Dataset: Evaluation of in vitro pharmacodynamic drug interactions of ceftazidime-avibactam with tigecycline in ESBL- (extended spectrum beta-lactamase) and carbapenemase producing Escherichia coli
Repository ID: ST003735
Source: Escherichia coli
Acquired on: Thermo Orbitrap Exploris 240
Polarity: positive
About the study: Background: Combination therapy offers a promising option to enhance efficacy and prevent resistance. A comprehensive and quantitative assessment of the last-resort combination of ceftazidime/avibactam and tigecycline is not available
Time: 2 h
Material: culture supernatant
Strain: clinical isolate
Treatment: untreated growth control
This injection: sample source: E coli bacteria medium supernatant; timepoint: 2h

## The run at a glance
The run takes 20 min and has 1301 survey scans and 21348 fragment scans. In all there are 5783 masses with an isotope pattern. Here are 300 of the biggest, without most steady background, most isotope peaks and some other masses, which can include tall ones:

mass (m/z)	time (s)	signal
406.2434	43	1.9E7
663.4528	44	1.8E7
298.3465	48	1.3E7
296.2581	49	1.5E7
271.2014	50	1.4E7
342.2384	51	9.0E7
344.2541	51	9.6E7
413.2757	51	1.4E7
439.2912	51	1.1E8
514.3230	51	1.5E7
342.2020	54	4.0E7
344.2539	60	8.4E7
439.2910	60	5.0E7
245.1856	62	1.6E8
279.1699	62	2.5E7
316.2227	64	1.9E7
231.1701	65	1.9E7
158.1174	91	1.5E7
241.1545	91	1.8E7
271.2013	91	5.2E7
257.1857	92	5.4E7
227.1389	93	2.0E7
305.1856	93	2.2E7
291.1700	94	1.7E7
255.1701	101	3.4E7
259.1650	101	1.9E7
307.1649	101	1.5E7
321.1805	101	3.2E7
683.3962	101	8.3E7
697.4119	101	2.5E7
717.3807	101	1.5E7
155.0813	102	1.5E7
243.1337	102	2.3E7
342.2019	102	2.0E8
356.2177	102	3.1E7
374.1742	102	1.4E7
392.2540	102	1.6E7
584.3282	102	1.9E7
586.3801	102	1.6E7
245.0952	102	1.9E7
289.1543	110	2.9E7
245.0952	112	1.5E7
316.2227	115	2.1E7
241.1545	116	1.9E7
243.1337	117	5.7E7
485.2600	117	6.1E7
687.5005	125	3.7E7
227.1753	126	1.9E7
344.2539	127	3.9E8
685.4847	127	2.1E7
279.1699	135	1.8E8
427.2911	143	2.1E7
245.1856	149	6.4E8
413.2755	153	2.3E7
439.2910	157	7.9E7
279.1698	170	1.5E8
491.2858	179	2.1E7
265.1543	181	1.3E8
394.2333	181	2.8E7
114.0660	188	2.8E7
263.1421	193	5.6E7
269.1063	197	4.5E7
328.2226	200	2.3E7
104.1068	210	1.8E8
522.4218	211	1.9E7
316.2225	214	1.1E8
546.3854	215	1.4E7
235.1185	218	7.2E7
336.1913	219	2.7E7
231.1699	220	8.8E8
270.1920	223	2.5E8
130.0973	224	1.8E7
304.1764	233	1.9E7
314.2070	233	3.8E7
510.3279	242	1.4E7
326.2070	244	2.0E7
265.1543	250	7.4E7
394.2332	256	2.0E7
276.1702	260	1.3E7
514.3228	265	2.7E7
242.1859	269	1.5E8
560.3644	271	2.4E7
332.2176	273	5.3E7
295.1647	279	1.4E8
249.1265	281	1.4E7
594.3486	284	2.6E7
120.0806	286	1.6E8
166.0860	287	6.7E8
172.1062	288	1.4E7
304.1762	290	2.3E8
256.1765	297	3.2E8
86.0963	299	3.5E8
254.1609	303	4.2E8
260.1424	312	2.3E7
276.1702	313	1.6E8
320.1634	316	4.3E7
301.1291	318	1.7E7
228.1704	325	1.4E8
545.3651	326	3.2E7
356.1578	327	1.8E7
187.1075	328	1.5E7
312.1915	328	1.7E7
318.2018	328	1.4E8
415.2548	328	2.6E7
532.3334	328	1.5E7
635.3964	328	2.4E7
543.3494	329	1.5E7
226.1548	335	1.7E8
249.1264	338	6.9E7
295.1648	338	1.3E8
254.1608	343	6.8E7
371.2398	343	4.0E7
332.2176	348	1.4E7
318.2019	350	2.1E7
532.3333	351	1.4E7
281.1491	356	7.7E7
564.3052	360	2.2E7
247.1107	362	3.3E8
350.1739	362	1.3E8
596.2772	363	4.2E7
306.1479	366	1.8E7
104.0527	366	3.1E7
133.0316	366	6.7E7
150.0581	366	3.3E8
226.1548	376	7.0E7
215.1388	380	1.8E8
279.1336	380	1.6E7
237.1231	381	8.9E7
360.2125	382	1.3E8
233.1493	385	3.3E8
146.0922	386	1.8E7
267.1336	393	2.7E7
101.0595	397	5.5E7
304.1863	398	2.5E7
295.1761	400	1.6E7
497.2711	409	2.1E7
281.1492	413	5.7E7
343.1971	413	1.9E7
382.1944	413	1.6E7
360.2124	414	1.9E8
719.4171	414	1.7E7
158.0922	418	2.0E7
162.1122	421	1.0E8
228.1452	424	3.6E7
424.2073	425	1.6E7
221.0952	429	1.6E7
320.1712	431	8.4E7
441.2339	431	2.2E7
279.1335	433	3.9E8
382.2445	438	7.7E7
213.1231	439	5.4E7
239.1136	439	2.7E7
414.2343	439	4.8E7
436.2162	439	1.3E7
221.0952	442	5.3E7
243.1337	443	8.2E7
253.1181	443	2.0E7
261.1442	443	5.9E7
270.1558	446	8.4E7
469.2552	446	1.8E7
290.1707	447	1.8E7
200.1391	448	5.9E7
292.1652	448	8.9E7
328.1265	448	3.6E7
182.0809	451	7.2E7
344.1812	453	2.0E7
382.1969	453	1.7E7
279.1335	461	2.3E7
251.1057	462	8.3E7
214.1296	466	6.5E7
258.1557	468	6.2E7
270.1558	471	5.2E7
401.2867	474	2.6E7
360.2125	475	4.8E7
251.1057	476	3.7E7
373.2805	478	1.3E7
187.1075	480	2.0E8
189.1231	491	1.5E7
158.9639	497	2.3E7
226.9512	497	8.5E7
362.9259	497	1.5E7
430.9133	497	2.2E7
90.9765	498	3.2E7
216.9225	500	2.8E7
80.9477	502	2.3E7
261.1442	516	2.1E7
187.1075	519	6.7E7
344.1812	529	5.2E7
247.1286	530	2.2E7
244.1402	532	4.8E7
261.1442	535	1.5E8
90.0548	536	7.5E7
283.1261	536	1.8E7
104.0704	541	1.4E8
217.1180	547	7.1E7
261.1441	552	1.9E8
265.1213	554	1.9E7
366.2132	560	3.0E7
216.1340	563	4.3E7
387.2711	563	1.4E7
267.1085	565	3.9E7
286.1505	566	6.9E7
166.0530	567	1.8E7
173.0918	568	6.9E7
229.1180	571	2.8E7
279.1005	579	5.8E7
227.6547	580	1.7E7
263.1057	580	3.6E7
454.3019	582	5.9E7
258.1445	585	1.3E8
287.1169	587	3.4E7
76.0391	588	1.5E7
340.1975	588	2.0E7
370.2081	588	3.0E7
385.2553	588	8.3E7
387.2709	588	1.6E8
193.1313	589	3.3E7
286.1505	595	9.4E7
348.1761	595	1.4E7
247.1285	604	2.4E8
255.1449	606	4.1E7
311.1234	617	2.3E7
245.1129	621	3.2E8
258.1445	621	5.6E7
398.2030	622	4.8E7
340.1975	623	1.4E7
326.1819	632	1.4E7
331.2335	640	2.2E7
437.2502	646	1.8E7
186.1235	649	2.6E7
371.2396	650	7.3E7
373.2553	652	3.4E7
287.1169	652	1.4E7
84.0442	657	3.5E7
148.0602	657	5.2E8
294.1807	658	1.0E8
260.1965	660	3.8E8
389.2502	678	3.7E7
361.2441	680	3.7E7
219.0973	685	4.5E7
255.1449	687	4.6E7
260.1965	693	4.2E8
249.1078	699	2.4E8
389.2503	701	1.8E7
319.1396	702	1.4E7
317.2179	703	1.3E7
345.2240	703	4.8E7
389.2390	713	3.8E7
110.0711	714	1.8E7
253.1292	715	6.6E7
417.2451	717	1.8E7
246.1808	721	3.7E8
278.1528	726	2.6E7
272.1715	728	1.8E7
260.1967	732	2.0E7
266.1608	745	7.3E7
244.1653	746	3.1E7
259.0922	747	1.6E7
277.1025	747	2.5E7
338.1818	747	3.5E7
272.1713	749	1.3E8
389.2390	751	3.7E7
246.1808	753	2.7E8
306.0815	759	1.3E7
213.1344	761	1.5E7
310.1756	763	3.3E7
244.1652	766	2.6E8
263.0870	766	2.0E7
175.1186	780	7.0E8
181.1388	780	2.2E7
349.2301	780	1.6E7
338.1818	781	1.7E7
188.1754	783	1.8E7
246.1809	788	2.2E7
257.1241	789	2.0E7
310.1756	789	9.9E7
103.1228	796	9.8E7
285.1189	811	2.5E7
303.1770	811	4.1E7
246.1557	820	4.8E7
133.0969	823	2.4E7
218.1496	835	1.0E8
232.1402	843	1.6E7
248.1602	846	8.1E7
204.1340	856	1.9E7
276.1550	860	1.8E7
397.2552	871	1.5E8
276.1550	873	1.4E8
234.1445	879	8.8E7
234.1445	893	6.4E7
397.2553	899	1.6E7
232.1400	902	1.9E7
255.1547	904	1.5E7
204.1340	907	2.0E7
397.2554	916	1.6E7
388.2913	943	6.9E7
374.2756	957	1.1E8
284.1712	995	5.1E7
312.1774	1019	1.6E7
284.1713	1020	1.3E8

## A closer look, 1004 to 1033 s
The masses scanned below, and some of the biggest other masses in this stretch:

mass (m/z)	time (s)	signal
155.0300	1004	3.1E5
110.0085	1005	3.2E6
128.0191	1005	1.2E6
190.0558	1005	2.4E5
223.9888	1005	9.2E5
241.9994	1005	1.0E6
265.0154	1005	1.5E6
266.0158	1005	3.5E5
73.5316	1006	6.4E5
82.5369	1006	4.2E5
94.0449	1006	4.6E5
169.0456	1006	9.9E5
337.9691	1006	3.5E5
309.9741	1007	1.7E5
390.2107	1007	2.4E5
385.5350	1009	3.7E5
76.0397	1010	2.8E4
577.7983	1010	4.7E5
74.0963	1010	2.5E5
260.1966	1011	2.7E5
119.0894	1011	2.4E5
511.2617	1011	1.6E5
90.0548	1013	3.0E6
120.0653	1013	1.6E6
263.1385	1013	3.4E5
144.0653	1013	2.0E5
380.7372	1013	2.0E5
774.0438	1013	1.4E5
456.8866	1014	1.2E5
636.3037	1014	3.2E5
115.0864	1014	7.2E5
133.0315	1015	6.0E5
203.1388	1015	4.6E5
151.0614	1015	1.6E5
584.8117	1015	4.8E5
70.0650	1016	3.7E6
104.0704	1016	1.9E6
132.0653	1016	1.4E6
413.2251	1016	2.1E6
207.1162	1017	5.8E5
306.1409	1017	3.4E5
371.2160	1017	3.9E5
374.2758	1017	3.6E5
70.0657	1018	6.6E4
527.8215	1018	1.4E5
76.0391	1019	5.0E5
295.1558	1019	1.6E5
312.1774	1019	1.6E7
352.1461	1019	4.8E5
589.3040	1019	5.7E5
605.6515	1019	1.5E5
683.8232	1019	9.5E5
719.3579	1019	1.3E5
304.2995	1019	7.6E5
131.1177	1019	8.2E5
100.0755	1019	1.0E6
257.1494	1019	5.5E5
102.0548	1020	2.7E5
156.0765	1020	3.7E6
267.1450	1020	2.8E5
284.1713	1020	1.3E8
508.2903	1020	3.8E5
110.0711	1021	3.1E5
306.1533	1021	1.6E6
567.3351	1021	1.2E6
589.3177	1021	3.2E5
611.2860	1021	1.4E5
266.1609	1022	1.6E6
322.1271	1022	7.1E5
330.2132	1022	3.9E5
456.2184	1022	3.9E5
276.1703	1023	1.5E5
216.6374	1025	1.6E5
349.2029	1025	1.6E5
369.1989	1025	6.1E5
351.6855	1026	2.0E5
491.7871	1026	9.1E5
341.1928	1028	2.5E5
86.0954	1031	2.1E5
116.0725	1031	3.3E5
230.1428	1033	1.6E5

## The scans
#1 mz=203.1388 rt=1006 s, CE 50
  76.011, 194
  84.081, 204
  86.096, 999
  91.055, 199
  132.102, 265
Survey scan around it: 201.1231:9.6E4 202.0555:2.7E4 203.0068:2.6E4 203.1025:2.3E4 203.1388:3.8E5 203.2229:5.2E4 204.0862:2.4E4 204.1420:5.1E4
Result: Ion C9H19N2O3+, likely [M+H]+ of C9H18N2O3; structure open. Confidence 0.88. Class: Carboxylic acids and derivatives.
Peak formulas, by exact mass: 84.081: C5H10N+; 86.096: C5H12N+; 91.055: C7H7+; 132.102: C6H14NO2+ (C3H5NO lost)

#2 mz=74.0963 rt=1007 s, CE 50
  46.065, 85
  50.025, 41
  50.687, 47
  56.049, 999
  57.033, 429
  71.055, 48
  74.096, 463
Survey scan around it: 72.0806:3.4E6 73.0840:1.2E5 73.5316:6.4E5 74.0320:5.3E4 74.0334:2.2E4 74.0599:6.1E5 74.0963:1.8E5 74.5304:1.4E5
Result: Ion formula probably C4H12N+. The spectrum may be mixed.

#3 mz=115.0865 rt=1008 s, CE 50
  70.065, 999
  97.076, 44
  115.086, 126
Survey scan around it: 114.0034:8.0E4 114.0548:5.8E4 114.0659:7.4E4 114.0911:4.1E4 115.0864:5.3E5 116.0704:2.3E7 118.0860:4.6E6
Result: Ion formula C5H11N2O+; adduct and structure open. Confidence 1.00. Class: Carboxylic acids and derivatives.
Peak formulas, by exact mass: 70.065: C4H8N+ (CH3NO lost); 97.076: C5H9N2+ (H2O lost); 115.086: C5H11N2O+ (precursor)

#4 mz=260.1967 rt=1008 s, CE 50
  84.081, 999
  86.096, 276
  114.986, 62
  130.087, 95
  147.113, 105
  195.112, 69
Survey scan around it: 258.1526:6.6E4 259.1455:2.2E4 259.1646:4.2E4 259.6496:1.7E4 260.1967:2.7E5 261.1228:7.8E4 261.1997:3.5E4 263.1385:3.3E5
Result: [M+H]+ of C12H25N3O3; a weak lead is H-Lys-Leu-OH, CC(C)CC(NC(=O)C(N)CCCCN)C(=O)O or something close to it. Confidence 0.55. Class: Carboxylic acids and derivatives.
Peak formulas, by exact mass: 84.081: C5H10N+; 86.096: C5H12N+; 130.087: C6H12NO2+; 147.113: C6H15N2O2+

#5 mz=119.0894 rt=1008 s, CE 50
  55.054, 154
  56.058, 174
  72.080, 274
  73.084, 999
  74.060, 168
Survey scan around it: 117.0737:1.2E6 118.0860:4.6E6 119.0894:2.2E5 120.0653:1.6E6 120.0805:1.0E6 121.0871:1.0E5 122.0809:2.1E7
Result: Losses from the precursor: CH2O2 to 73.084. No confident formula. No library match.

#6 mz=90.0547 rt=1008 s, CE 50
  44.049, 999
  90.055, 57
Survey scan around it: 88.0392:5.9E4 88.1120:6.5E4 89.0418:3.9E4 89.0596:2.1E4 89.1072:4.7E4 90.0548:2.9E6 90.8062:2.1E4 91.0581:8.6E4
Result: [M+H]+ of C3H7NO2; best candidate, uncertain: Alanine, CC(N)C(=O)O. Confidence 0.51. Class: Carboxylic acids and derivatives.
Ranked candidates for C3H7NO2 [M+H]+: Alanine, CC(N)C(=O)O (0.51); Sarcosine, CNCC(=O)O (0.13); other (0.36)
Peak formulas, by exact mass: 44.049: C2H6N+ (CH2O2 lost); 90.055: C3H8NO2+ (precursor)

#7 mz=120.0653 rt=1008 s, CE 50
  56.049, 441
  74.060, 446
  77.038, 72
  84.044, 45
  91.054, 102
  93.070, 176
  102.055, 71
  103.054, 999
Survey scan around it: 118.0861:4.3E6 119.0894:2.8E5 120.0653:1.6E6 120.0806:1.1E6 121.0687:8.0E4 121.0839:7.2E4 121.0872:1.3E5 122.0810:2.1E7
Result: Ion formula C4H10NO3+; adduct and structure open.

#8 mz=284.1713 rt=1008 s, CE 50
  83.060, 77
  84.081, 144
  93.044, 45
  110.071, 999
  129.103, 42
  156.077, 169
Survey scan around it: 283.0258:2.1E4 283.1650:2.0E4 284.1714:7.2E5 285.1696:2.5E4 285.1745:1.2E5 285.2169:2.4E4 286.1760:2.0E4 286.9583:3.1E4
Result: [M+H]+ of C12H21N5O3; a weak lead is Histidinyl-Lysine, NCCCCC(NC(=O)C(N)Cc1c[nH]cn1)C(=O)O or something close to it. Confidence 0.51. Class: Carboxylic acids and derivatives.
Ranked candidates for C12H21N5O3 [M+H]+: Histidinyl-Lysine, NCCCCC(NC(=O)C(N)Cc1c[nH]cn1)C(=O)O (0.33); lysylhistidine, NCCCCC(N)C(=O)NC(Cc1cnc[nH]1)C(=O)O (0.14); other (0.53)
Peak formulas, by exact mass: 83.060: C4H7N2+; 84.081: C5H10N+; 93.044: C5H5N2+; 110.071: C5H8N3+; 129.103: C6H13N2O+; 156.077: C6H10N3O2+

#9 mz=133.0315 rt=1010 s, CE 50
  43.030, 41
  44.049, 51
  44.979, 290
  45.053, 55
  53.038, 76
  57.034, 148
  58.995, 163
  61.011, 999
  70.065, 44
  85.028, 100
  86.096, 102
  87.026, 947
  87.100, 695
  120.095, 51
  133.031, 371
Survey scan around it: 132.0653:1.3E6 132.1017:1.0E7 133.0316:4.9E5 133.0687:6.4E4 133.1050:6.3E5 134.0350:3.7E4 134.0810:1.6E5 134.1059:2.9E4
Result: Losses from the precursor: CH2O2 to 87.026. Fragments with one fitting formula: 85.028 C4H5O2+, 57.034 C3H5O+, 53.038 C4H5+. No confident formula. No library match. The spectrum may be mixed.

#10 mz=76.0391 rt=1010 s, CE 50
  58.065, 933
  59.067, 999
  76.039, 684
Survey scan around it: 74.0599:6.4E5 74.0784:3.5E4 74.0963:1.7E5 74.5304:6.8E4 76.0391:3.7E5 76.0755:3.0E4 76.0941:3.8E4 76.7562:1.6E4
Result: Ion formula probably C2H6NO2+. Much of the strong signal is not assigned to this ion.

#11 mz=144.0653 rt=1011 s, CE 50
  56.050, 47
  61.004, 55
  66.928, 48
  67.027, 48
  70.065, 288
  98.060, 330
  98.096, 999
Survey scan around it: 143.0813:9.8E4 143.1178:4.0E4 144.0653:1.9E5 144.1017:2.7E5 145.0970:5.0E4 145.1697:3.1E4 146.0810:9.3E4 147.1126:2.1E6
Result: Ion C6H10NO3+, likely [M+H]+ of C6H9NO3; structure open. Much of the strong signal is not assigned to this ion. The spectrum may be mixed.

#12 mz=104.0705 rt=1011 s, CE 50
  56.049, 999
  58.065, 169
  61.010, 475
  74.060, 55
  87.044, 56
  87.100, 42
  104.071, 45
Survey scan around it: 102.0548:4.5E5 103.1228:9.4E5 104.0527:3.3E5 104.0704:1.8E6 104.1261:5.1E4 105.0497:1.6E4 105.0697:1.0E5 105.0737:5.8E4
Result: Ion C4H10NO2+, likely [M+H]+ of C4H9NO2; structure open. Confidence 0.86.
Ranked candidates for C4H9NO2 [M+H]+: (3-aminooxetan-3-yl)methanol, NC1(CO)COC1 (0.11); other (0.89)
Peak formulas, by exact mass: 56.049: C3H6N+ (CH4O2 lost); 58.065: C3H8N+ (CH2O2 lost); 74.060: C3H8NO+ (CH2O lost); 87.044: C4H7O2+ (NH3 lost); 104.071: C4H10NO2+ (precursor)

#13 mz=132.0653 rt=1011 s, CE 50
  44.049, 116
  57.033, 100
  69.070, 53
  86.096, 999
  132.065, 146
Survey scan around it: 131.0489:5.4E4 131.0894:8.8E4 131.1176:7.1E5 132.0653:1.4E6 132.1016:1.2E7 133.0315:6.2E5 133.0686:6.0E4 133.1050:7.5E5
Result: Ion formula C5H10NO3+; adduct and structure open. Much of the strong signal is not assigned to this ion. The spectrum may be mixed.

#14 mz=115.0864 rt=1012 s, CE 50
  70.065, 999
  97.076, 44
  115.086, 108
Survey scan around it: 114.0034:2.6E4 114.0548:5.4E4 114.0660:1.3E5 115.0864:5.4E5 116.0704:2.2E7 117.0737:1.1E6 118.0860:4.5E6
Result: Ion formula C5H11N2O+; adduct and structure open. Confidence 1.00. Class: Carboxylic acids and derivatives.
Peak formulas, by exact mass: 70.065: C4H8N+ (CH3NO lost); 97.076: C5H9N2+ (H2O lost); 115.086: C5H11N2O+ (precursor)

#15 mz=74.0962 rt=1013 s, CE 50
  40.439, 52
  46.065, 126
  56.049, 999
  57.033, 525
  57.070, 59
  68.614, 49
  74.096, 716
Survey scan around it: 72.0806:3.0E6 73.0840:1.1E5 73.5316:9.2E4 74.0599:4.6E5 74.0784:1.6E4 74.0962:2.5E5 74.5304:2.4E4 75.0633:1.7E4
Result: Ion C4H12N+, likely [M+H]+ of C4H11N; structure open. The spectrum may be mixed.

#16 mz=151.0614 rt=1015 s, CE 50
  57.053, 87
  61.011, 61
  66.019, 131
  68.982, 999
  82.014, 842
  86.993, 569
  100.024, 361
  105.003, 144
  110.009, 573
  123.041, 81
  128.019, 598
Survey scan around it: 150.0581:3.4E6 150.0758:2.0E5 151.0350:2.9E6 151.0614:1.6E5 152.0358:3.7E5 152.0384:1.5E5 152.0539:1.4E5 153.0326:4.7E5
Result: Ion formula probably C5H12NO2S+. The selected precursor is its M+1 isotope peak. The spectrum may be mixed.

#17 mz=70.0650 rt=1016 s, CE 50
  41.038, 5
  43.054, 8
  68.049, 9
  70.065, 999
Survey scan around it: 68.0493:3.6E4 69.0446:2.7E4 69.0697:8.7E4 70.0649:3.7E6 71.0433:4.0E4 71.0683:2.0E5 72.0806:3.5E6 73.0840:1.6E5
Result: Ion formula C4H8N+; adduct and structure open. Confidence 0.99.
Peak formulas, by exact mass: 41.038: C3H5+ (CH3N lost); 43.054: C3H7+ (HCN lost); 70.065: C4H8N+ (precursor)

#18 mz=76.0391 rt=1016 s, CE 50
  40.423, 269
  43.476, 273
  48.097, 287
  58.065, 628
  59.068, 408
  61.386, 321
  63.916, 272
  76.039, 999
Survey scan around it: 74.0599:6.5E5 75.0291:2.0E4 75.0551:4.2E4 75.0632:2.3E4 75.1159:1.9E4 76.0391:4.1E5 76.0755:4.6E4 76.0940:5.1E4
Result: Ion formula probably C2H6NO2+. Much of the strong signal is not assigned to this ion.

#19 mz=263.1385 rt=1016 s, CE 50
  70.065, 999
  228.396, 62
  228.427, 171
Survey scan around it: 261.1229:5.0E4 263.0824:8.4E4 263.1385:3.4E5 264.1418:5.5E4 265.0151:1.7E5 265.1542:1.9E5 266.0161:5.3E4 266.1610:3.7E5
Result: Ion C14H19N2O3+, likely [M+H]+ of C14H18N2O3; structure open. This scan alone may not settle the call. Confidence 0.80.
Peak formulas, by exact mass: 70.065: C4H8N+

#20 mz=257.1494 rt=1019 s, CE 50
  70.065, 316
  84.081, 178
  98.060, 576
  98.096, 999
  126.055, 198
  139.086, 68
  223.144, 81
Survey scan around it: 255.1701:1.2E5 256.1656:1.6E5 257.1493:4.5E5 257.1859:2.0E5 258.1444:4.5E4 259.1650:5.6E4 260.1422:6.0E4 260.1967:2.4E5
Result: Ion C12H21N2O4+, likely [M+H]+ of C12H20N2O4; structure open. Confidence 0.76. Class: Carboxylic acids and derivatives.
Ranked candidates for C12H20N2O4 [M+H]+: CCC(C)C(NC(=O)CN1CCCC1=O)C(=O)O (0.10); CC(C)CC(NC(=O)C1CCCN1C=O)C(=O)O (in silico) (0.06); CCC(C)C(NC(=O)C1CCCN1C=O)C(=O)O (in silico) (0.05); CC(C)CC(NC(=O)CN1CCCC1=O)C(=O)O (0.03); other (0.76)
Peak formulas, by exact mass: 70.065: C4H8N+; 84.081: C5H10N+; 98.060: C5H8NO+; 98.096: C6H12N+; 126.055: C6H8NO2+; 139.086: C7H11N2O+

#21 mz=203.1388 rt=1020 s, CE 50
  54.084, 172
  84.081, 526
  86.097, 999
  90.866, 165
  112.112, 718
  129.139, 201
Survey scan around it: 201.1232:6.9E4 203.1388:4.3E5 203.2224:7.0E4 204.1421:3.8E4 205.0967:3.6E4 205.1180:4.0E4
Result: Ion formula C9H19N2O3+; adduct and structure open. Confidence 0.98.
Peak formulas, by exact mass: 84.081: C5H10N+; 86.097: C5H12N+; 112.112: C7H14N+ (C2H5NO3 lost); 129.139: C7H17N2+ (C2H2O3 lost)

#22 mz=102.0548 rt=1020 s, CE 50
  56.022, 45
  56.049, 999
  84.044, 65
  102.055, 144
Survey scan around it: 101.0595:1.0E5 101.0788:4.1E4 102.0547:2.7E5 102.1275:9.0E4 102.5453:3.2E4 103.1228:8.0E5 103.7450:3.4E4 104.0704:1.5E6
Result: Ion formula C4H8NO2+; adduct and structure open. Confidence 1.00. Class: Carboxylic acids and derivatives. May be an in-source fragment.
Peak formulas, by exact mass: 56.049: C3H6N+ (CH2O2 lost); 84.044: C4H6NO+ (H2O lost); 102.055: C4H8NO2+ (precursor)

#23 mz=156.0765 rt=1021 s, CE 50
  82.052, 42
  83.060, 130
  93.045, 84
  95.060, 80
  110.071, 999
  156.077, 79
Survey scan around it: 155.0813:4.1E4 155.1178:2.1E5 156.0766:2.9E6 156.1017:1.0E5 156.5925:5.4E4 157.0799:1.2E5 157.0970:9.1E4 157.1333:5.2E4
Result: histidine, C6H9N3O2, [M+H]+, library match (level 2). SMILES NC(Cc1cnc[nH]1)C(=O)O. (Organic acids and derivatives > Carboxylic acids and derivatives).
Peak formulas, by exact mass: 83.060: C4H7N2+ (C2H3NO2 lost); 93.045: C5H5N2+ (CH5NO2 lost); 95.060: C5H7N2+ (CH3NO2 lost); 110.071: C5H8N3+ histidine immonium; 156.077: C6H10N3O2+ (precursor)

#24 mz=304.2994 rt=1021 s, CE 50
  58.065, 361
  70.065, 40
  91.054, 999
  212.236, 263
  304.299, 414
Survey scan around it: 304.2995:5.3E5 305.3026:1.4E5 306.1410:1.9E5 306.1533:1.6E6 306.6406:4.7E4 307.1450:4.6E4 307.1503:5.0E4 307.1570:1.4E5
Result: Ion formula C21H38N+; adduct and structure open. Confidence 1.00. Class: Benzene and substituted derivatives.
Peak formulas, by exact mass: 58.065: C3H8N+; 70.065: C4H8N+; 91.054: C7H7+; 212.236: C14H30N+ (C7H8 lost); 304.299: C21H38N+ (precursor)

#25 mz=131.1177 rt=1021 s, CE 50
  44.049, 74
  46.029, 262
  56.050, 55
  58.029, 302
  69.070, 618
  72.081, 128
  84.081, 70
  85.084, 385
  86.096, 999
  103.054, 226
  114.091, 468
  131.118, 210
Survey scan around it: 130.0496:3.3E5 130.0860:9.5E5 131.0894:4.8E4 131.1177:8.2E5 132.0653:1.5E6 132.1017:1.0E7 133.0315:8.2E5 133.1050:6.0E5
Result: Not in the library, but it fragments like C3 1 N-Acyl Cadaverine (C=CC(=O)NCCCCCN) offset by -26.0157 = -C2H2. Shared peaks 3, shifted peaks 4. Formula C6H14N2O, [M+H]+. The formula is firmer than the structure.
Peak formulas, by exact mass: 46.029: CH4NO+ (C5H11N lost); 58.029: C2H4NO+ (C4H11N lost); 69.070: C5H9+ (CH6N2O lost); 72.081: C4H10N+ (C2H5NO lost); 84.081: C5H10N+ (CH5NO lost); 86.096: C5H12N+ (CH3NO lost); 114.091: C6H12NO+ (NH3 lost); 131.118: C6H15N2O+ (precursor)

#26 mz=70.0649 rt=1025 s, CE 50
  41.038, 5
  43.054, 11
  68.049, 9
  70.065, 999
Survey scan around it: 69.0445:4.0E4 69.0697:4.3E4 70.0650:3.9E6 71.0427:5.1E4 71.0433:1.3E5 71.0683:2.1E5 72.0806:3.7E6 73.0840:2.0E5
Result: Ion formula C4H8N+; adduct and structure open. Confidence 0.99.
Peak formulas, by exact mass: 41.038: C3H5+ (CH3N lost); 43.054: C3H7+ (HCN lost); 70.065: C4H8N+ (precursor)

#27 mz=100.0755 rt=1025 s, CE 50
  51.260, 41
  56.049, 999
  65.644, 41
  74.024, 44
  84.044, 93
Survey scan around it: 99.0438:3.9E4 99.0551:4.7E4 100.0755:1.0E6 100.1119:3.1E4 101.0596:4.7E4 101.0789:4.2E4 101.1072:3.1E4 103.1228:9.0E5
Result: Ion formula C5H10NO+; adduct and structure open. Confidence 0.99.
Peak formulas, by exact mass: 56.049: C3H6N+ (C2H4O lost); 84.044: C4H6NO+ (CH4 lost)

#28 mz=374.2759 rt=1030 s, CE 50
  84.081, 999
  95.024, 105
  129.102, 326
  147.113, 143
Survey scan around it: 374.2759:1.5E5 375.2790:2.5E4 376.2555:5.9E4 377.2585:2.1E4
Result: Ion formula probably C17H36N5O4+. Confidence 0.55.
Ranked candidates for C17H35N5O4 [M+H]+: lysylvalyllysine, CC(C)C(NC(=O)C(N)CCCCN)C(=O)NC(CCCCN)C(=O)O (0.11); valyllysyllysine, CC(C)C(N)C(=O)NC(CCCCN)C(=O)NC(CCCCN)C(=O)O (0.10); Lys-Lys-Val, CC(C)C(NC(=O)C(CCCCN)NC(=O)C(N)CCCCN)C(=O)O (0.03); other (0.76)
Peak formulas, by exact mass: 84.081: C5H10N+; 95.024: C4H3N2O+; 129.102: C6H13N2O+; 147.113: C6H15N2O2+

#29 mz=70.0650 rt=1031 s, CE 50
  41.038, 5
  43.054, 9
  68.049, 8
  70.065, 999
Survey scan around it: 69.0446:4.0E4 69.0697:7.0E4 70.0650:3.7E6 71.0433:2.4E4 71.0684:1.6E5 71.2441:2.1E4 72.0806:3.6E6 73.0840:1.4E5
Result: Ion formula C4H8N+; adduct and structure open. Confidence 0.99.
Peak formulas, by exact mass: 41.038: C3H5+ (CH3N lost); 43.054: C3H7+ (HCN lost); 70.065: C4H8N+ (precursor)

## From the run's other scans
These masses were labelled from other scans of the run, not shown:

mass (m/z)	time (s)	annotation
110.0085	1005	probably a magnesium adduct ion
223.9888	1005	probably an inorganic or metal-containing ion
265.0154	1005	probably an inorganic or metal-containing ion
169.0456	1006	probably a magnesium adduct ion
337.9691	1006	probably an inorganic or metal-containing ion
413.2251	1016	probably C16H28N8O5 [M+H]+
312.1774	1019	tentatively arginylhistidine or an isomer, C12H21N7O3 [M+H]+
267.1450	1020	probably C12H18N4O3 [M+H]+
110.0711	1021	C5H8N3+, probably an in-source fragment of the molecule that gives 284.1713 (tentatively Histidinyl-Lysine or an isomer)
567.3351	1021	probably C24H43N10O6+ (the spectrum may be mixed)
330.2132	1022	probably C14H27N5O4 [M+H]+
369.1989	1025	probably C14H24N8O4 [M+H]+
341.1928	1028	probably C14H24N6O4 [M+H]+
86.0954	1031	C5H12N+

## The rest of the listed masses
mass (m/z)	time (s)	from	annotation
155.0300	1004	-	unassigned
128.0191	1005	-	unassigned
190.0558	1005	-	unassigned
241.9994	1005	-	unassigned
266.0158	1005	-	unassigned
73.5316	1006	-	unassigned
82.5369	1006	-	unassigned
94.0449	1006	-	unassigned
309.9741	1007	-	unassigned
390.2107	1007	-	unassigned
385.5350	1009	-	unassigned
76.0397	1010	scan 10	tentatively C2H6NO2+ (the spectrum may be mixed)
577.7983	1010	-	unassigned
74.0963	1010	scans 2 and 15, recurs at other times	probably C4H11N [M+H]+ (the spectrum may be mixed) (perhaps background, or a peak's tail)
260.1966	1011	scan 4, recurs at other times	tentatively H-Lys-Leu-OH or an isomer, C12H25N3O3 [M+H]+ (perhaps background, or a peak's tail)
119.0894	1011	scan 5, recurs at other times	unassigned (perhaps background, or a peak's tail)
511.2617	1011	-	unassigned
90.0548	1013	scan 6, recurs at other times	tentatively Alanine, C3H7NO2 [M+H]+ (perhaps background, or a peak's tail)
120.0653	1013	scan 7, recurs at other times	probably C4H10NO3+ (perhaps background, or a peak's tail)
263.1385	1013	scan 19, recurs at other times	probably C14H18N2O3 [M+H]+ (perhaps background, or a peak's tail)
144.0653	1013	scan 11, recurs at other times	probably C6H9NO3 [M+H]+ (the spectrum may be mixed) (perhaps background, or a peak's tail)
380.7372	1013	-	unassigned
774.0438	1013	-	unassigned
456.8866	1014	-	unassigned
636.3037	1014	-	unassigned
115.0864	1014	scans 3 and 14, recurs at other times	C5H11N2O+ (perhaps background, or a peak's tail)
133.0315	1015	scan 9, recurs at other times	unassigned (perhaps background, or a peak's tail)
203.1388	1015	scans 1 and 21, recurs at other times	probably C9H18N2O3 [M+H]+ (perhaps background, or a peak's tail)
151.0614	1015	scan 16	perhaps an isotope peak of C5H12NO2S+
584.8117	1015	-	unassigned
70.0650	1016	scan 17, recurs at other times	C4H8N+ (perhaps background, or a peak's tail)
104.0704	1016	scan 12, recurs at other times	probably C4H9NO2 [M+H]+ (perhaps background, or a peak's tail)
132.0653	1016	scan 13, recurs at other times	probably C5H10NO3+ (the spectrum may be mixed) (perhaps background, or a peak's tail)
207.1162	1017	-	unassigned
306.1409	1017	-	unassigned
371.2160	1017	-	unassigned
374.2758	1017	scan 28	tentatively C17H36N5O4+
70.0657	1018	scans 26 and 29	C4H8N+
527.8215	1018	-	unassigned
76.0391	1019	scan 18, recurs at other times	tentatively C2H6NO2+ (the spectrum may be mixed) (perhaps background, or a peak's tail)
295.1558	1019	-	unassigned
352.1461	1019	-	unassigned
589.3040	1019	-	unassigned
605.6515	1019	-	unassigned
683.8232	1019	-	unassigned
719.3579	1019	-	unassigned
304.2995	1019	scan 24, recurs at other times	C21H38N+ (perhaps background, or a peak's tail)
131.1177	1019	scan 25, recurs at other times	probably C6H14N2O [M+H]+ (perhaps background, or a peak's tail)
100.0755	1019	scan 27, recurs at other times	C5H10NO+ (perhaps background, or a peak's tail)
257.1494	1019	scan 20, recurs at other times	probably C12H20N2O4 [M+H]+ (perhaps background, or a peak's tail)
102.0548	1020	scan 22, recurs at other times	C4H8NO2+ (perhaps background, or a peak's tail)
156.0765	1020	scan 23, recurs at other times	putatively histidine, C6H9N3O2 [M+H]+ (perhaps background, or a peak's tail)
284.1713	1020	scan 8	tentatively Histidinyl-Lysine or an isomer, C12H21N5O3 [M+H]+
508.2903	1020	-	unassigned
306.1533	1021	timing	probably [M+Na]+ of the molecule that gives 284.1713 (tentatively Histidinyl-Lysine or an isomer)
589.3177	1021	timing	probably [2M+Na]+ of the molecule that gives 284.1713 (tentatively Histidinyl-Lysine or an isomer)
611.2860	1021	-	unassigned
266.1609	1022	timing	probably [M+H-H2O]+ of the molecule that gives 284.1713 (tentatively Histidinyl-Lysine or an isomer)
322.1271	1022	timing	probably [M+K]+ of the molecule that gives 284.1713 (tentatively Histidinyl-Lysine or an isomer)
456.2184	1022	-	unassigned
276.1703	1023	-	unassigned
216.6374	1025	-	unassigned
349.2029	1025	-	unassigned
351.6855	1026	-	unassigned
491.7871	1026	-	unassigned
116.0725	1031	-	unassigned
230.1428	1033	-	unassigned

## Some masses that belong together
- At 1020 s, 6 masses probably come from one molecule, tentatively Histidinyl-Lysine or an isomer (C12H21N5O3): 284.1713 [M+H]+, 306.1533 [M+Na]+, 322.1271 [M+K]+, 266.1609 [M+H-H2O]+, 589.3177 [2M+Na]+ and 110.0711 fragment.